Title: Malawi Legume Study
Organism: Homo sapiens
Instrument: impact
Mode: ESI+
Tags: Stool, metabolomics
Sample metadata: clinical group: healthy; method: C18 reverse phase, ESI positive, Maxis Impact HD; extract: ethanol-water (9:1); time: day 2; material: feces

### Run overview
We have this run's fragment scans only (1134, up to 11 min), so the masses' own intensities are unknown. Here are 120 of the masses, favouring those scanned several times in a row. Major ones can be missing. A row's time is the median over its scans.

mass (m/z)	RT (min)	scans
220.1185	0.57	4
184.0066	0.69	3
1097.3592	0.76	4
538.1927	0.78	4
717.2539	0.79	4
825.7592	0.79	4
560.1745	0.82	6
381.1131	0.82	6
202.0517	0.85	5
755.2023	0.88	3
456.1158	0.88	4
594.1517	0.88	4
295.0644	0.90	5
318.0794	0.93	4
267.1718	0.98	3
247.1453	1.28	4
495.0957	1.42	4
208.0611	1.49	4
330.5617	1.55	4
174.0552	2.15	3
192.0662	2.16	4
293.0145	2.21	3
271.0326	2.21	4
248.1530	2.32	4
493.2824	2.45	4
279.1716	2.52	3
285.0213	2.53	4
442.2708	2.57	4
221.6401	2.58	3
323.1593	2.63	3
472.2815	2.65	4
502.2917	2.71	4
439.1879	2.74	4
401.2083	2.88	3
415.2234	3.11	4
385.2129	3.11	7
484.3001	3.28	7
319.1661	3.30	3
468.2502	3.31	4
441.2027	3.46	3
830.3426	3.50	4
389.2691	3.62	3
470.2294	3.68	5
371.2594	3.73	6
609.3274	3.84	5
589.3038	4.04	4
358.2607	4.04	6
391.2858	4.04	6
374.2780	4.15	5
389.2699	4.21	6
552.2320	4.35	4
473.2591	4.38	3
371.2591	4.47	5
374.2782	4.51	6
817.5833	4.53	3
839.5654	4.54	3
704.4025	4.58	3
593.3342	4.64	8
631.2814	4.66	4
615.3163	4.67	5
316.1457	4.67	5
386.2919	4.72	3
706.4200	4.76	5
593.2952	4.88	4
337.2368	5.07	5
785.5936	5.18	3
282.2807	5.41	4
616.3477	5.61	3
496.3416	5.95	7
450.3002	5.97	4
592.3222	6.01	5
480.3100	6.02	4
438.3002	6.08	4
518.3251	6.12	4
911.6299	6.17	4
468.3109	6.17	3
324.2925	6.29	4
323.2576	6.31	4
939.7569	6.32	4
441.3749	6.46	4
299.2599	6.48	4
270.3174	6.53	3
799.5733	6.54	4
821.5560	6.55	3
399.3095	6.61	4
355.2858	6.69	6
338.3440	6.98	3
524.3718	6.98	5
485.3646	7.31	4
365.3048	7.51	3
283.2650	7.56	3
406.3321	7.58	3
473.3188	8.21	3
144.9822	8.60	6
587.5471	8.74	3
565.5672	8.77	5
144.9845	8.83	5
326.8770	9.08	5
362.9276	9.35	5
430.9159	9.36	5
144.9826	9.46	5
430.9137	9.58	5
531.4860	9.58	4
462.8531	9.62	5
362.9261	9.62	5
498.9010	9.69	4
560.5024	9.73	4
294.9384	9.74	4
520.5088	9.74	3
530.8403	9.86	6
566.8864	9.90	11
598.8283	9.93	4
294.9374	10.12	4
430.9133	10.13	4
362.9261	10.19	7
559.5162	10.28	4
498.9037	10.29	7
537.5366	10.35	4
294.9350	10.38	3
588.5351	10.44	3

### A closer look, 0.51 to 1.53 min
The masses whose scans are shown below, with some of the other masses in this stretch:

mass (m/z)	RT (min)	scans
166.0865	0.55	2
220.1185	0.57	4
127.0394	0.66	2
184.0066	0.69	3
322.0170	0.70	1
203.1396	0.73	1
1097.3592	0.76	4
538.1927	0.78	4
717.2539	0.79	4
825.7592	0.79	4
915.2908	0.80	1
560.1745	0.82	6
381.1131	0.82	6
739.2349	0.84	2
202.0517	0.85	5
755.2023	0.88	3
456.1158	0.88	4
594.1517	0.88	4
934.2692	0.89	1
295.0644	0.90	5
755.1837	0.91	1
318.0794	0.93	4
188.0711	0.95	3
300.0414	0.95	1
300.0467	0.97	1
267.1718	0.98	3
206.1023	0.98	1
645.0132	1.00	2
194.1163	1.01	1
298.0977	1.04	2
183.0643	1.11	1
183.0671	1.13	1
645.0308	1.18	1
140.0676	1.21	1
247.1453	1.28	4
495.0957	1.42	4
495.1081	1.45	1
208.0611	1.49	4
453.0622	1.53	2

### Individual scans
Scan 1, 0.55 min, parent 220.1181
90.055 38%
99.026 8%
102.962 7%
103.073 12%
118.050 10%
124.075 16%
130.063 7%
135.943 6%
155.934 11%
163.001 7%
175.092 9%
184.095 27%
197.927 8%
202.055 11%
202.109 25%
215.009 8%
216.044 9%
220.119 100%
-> Tentatively pantothenic acid, CC(C)(CO)C(O)C(=O)NCCC(=O)O (C9H17NO5, [M+H]+).

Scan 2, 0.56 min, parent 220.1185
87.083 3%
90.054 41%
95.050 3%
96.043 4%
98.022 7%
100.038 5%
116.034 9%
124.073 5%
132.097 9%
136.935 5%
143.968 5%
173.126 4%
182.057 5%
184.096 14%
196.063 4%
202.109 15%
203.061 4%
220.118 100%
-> Tentatively pantothenic acid, CC(C)(CO)C(O)C(=O)NCCC(=O)O (C9H17NO5, [M+H]+). Confidence 0.56.
Assigned peaks:
m/z 220.118 precursor
m/z 202.109 C9H16NO4+
m/z 184.096 C9H14NO3+
m/z 116.034 C4H6NO3+
m/z 95.050 C6H7O+
m/z 90.054 C3H8NO2+
Chance of each structure for C9H17NO5 [M+H]+:
pantothenic acid, CC(C)(CO)C(O)C(=O)NCCC(=O)O 56%
not listed 44%

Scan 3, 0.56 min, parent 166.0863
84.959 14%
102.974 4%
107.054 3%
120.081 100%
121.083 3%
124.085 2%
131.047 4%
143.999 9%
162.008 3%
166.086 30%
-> Likely Phenylalanine, NC(Cc1ccccc1)C(=O)O (C9H11NO2, [M+H]+). A better scan would help confirm this. Confidence 0.82.
Assigned peaks:
m/z 166.086 precursor
m/z 120.081 C8H10N+ phenylalanine immonium
Chance of each structure for C9H11NO2 [M+H]+:
Phenylalanine, NC(Cc1ccccc1)C(=O)O 82%
not listed 18%

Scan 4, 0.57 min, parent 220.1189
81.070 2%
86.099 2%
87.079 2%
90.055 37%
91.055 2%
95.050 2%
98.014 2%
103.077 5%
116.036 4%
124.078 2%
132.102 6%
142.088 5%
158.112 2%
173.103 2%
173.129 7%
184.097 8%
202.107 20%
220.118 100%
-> Likely pantothenic acid, CC(C)(CO)C(O)C(=O)NCCC(=O)O (C9H17NO5, [M+H]+). Confidence 0.88. Class: Organooxygen compounds.
Assigned peaks:
m/z 220.118 precursor
m/z 202.107 C9H16NO4+
m/z 184.097 C9H14NO3+
m/z 132.102 C6H14NO2+
m/z 95.050 C6H7O+
m/z 91.055 C7H7+
m/z 90.055 C3H8NO2+
m/z 87.079 C5H11O+
m/z 81.070 C6H9+
Chance of each structure for C9H17NO5 [M+H]+:
pantothenic acid, CC(C)(CO)C(O)C(=O)NCCC(=O)O 88%
not listed 12%

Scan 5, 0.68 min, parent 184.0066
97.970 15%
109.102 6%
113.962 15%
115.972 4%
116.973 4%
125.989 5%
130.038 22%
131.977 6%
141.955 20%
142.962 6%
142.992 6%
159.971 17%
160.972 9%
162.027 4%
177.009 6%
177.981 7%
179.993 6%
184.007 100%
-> Tentative composition C7H6NO3S+. The call may need more than this one scan.

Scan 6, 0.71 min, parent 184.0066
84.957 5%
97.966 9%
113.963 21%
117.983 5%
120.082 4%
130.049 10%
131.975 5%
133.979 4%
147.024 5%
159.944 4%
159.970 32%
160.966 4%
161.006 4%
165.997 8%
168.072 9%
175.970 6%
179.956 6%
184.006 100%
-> Losses from the precursor: H2O to 165.997. No confident formula. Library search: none.

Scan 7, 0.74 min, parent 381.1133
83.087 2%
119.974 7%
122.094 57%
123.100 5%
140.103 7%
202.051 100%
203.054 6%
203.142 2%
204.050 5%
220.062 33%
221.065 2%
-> Ion formula C12H26N2NaO6S2+; adduct and structure open. Confidence 0.96. Class: Organic sulfuric acids and derivatives.
Assigned peaks:
m/z 122.094 C6H13NNa+

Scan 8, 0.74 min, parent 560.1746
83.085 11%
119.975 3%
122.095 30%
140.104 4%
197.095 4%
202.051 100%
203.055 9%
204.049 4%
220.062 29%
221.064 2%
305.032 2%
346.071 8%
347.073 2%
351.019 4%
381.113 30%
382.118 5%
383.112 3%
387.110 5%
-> Low-mass fragments fit 83.085 C6H11+. Candidate ion formulas, none certain: C25H31NNaO12+ 0.16. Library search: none.

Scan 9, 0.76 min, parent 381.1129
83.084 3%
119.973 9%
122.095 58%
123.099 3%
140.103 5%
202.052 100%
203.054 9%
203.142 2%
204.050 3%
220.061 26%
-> Ion formula C12H26N2NaO6S2+; adduct and structure open. Confidence 0.96. Class: Organic sulfuric acids and derivatives.
Assigned peaks:
m/z 220.061 C6H15NNaO4S+
m/z 122.095 C6H13NNa+

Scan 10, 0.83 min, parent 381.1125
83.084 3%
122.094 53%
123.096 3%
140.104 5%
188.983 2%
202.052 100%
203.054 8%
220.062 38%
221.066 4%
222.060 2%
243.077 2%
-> Ion formula C12H26N2NaO6S2+; adduct and structure open. Confidence 0.96. Class: Organic sulfuric acids and derivatives.
Assigned peaks:
m/z 220.062 C6H15NNaO4S+
m/z 140.104 C6H15NNaO+
m/z 122.094 C6H13NNa+

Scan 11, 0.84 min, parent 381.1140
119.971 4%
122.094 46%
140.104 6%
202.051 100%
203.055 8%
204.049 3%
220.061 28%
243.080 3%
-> Ion formula C12H26N2NaO6S2+; adduct and structure open. Confidence 0.96. Class: Organic sulfuric acids and derivatives.
Assigned peaks:
m/z 220.061 C6H15NNaO4S+
m/z 140.104 C6H15NNaO+
m/z 122.094 C6H13NNa+

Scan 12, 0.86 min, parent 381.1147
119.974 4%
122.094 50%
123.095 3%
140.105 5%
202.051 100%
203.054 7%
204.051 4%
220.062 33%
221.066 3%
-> Ion formula C12H26N2NaO6S2+; adduct and structure open. Confidence 0.96. Class: Organic sulfuric acids and derivatives.
Assigned peaks:
m/z 140.105 C6H15NNaO+
m/z 122.094 C6H13NNa+
m/z 119.974 C2H2NO3S+

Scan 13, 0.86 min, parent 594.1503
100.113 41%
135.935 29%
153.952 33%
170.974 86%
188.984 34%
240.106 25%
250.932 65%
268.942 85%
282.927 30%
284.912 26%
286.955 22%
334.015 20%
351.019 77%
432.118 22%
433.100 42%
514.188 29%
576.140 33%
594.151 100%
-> Losses from the precursor: H2O to 576.140. Low-mass fragments fit 100.113 C6H14N+. No confident formula. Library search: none.

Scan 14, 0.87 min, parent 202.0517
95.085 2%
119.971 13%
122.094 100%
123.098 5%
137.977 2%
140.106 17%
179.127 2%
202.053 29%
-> Likely Cyclamate, O=S(=O)(O)NC1CCCCC1 (C6H13NO3S, [M+Na]+). Confidence 0.72. Class: Organic sulfuric acids and derivatives. A better scan would help confirm this.
Assigned peaks:
m/z 202.053 precursor
m/z 122.094 C6H13NNa+
Chance of each structure for C6H13NO3S [M+Na]+:
Cyclamate, O=S(=O)(O)NC1CCCCC1 72%
not listed 28%

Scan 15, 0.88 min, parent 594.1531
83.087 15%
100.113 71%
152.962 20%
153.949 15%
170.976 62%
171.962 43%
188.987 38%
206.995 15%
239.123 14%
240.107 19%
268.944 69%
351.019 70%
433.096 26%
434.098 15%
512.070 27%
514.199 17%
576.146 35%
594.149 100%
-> Losses from the precursor: H2O to 576.146, SO3 to 514.199. Low-mass fragments fit 100.113 C6H14N+. No confident formula. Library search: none.

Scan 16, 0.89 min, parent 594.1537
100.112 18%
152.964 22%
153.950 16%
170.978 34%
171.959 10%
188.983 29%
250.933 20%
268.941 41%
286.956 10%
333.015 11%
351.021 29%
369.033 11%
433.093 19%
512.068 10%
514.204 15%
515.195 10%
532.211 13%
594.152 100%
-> Low-mass fragments fit 100.112 C6H14N+. No confident formula. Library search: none.

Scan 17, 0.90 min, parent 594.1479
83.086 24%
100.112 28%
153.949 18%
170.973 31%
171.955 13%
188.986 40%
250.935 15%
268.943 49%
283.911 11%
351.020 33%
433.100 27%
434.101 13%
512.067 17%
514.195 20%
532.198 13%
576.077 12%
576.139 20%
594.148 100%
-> Losses from the precursor: H2O to 576.139. Low-mass fragments fit 100.112 C6H14N+, 83.086 C6H11+. Candidate ion formulas, none certain: C23H34NO13P2+ 0.16. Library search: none.

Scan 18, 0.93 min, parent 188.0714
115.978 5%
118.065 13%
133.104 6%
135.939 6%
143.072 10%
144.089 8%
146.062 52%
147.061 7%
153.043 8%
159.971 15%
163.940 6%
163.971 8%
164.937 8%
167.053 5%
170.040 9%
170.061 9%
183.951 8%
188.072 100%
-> Losses from the precursor: H2O to 170.061, C2H2O to 146.062. No confident formula. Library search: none.

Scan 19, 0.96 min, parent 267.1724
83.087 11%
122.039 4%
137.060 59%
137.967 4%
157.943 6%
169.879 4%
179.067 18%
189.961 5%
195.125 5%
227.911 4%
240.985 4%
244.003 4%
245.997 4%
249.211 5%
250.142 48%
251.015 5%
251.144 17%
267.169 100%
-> Ion C14H23N2O3+, likely [M+H]+ of C14H22N2O3; structure open. A better scan would help confirm this. Confidence 0.82.
Assigned peaks:
m/z 267.169 precursor
m/z 250.142 C14H20NO3+
m/z 137.060 C8H9O2+
Chance of each structure for C14H22N2O3 [M+H]+:
COc1cc(CCC(=O)NCCCCN)ccc1O 12%
N-(5-aminopentyl)-3-(3,4-dihydroxyphenyl)propanamide, NCCCCCNC(=O)CCc1ccc(O)c(O)c1 3%
not listed 85%

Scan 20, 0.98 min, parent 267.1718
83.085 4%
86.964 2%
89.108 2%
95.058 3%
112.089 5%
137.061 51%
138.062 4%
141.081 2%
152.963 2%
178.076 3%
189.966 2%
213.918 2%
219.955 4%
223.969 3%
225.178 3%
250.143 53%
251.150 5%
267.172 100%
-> Tentative composition C14H23N2O3+. Confidence 0.55.
Assigned peaks:
m/z 267.172 precursor
m/z 250.143 C14H20NO3+
m/z 137.061 C8H9O2+
m/z 83.085 C6H11+
Chance of each structure for C14H22N2O3 [M+H]+:
COc1cc(CCC(=O)NCCCCN)ccc1O 19%
not listed 81%

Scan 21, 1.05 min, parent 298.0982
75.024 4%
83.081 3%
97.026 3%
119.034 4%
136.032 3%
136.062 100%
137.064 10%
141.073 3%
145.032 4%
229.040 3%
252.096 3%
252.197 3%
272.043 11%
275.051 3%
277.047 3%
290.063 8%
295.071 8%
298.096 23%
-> Tentatively 5'-methylthioadenosine, CSCC1OC(n2cnc3c(N)ncnc32)C(O)C1O or a related isomer (C11H15N5O3S, [M+H]+). Confidence 0.56.
Assigned peaks:
m/z 298.096 precursor
m/z 136.062 C5H6N5+
Chance of each structure for C11H15N5O3S [M+H]+:
5'-methylthioadenosine, CSCC1OC(n2cnc3c(N)ncnc32)C(O)C1O 26%
CSC1C(O)C(CO)OC1n1cnc2c(N)ncnc21 7%
CC1(n2cnc3c(N)ncnc32)OC(CO)C(O)C1S 4%
2-(6-aminopurin-9-yl)-5-(2-sulfanylethyl)oxolane-3,4-diol, Nc1ncnc2c1ncn2C1OC(CCS)C(O)C1O 4%
2-(6-aminopurin-9-yl)-5-(1-sulfanylethyl)oxolane-3,4-diol, CC(S)C1OC(n2cnc3c(N)ncnc32)C(O)C1O 3%
not listed 56%

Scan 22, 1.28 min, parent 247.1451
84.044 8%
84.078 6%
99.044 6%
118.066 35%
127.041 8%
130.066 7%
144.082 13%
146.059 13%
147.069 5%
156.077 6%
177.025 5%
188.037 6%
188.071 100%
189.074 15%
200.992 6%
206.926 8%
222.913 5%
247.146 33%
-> Ion formula C14H19N2O2+; adduct and structure open. Confidence 1.00. Class: Carboxylic acids and derivatives.
Assigned peaks:
m/z 247.146 precursor
m/z 188.071 C11H10NO2+
m/z 146.059 C9H8NO+
m/z 144.082 C10H10N+
m/z 130.066 C9H8N+
m/z 118.066 C8H8N+
m/z 99.044 C5H7O2+
m/z 84.044 C4H6NO+

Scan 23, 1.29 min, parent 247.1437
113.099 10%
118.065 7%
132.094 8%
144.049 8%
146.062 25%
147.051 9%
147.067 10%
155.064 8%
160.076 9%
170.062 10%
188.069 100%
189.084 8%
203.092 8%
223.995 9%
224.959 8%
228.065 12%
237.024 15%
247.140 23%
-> Ion formula C14H19N2O2+; adduct and structure open. Confidence 0.96.
Assigned peaks:
m/z 188.069 C11H10NO2+
m/z 160.076 C10H10NO+
m/z 118.065 C8H8N+

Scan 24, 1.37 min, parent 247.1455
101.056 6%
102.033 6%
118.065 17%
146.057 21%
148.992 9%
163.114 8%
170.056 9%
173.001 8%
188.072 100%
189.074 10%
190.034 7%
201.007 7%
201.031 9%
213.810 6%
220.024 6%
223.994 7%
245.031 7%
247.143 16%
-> Tentative composition C14H19N2O2+. Confidence 0.84.
Assigned peaks:
m/z 247.143 precursor
m/z 188.072 C11H10NO2+
m/z 118.065 C8H8N+
m/z 102.033 C7H4N+

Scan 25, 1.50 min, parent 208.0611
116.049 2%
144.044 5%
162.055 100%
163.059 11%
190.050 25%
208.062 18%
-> Ion formula C10H10NO4+; adduct and structure open. Confidence 1.00.
Assigned peaks:
m/z 208.062 precursor
m/z 190.050 C10H8NO3+
m/z 162.055 C9H8NO2+
m/z 144.044 C9H6NO+

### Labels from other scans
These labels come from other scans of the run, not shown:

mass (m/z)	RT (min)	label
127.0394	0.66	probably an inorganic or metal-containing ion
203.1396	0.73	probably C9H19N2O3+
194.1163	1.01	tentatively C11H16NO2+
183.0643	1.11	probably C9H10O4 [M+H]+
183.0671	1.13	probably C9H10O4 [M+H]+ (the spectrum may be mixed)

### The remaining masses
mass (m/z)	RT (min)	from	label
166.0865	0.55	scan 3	likely Phenylalanine, C9H11NO2 [M+H]+
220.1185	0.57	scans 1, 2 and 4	likely pantothenic acid, C9H17NO5 [M+H]+
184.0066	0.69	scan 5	tentatively C7H6NO3S+
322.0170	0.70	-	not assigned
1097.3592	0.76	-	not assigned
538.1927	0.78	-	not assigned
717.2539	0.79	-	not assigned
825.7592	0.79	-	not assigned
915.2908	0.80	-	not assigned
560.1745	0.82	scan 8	not assigned
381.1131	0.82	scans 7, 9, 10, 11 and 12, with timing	probably [2M+Na]+ of the molecule that gives 202.0517 (likely Cyclamate)
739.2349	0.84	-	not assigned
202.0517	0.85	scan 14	likely Cyclamate, C6H13NO3S [M+Na]+
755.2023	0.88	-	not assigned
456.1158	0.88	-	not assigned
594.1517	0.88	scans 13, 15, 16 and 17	not assigned
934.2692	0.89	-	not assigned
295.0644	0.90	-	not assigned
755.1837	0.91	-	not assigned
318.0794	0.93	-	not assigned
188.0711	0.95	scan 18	not assigned
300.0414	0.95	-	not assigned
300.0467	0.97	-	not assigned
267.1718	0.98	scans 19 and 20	probably C14H22N2O3 [M+H]+
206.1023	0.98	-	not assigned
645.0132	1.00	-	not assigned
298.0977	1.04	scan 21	tentatively 5'-methylthioadenosine or an isomer, C11H15N5O3S [M+H]+
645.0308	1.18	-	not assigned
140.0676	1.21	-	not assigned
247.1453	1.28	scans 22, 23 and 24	C14H19N2O2+
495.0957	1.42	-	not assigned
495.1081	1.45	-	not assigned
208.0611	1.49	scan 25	C10H10NO4+
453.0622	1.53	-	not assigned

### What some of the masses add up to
- At 0.85 min, 2 masses probably come from one molecule, likely Cyclamate (C6H13NO3S): 202.0517 [M+Na]+ and 381.1131 [2M+Na]+.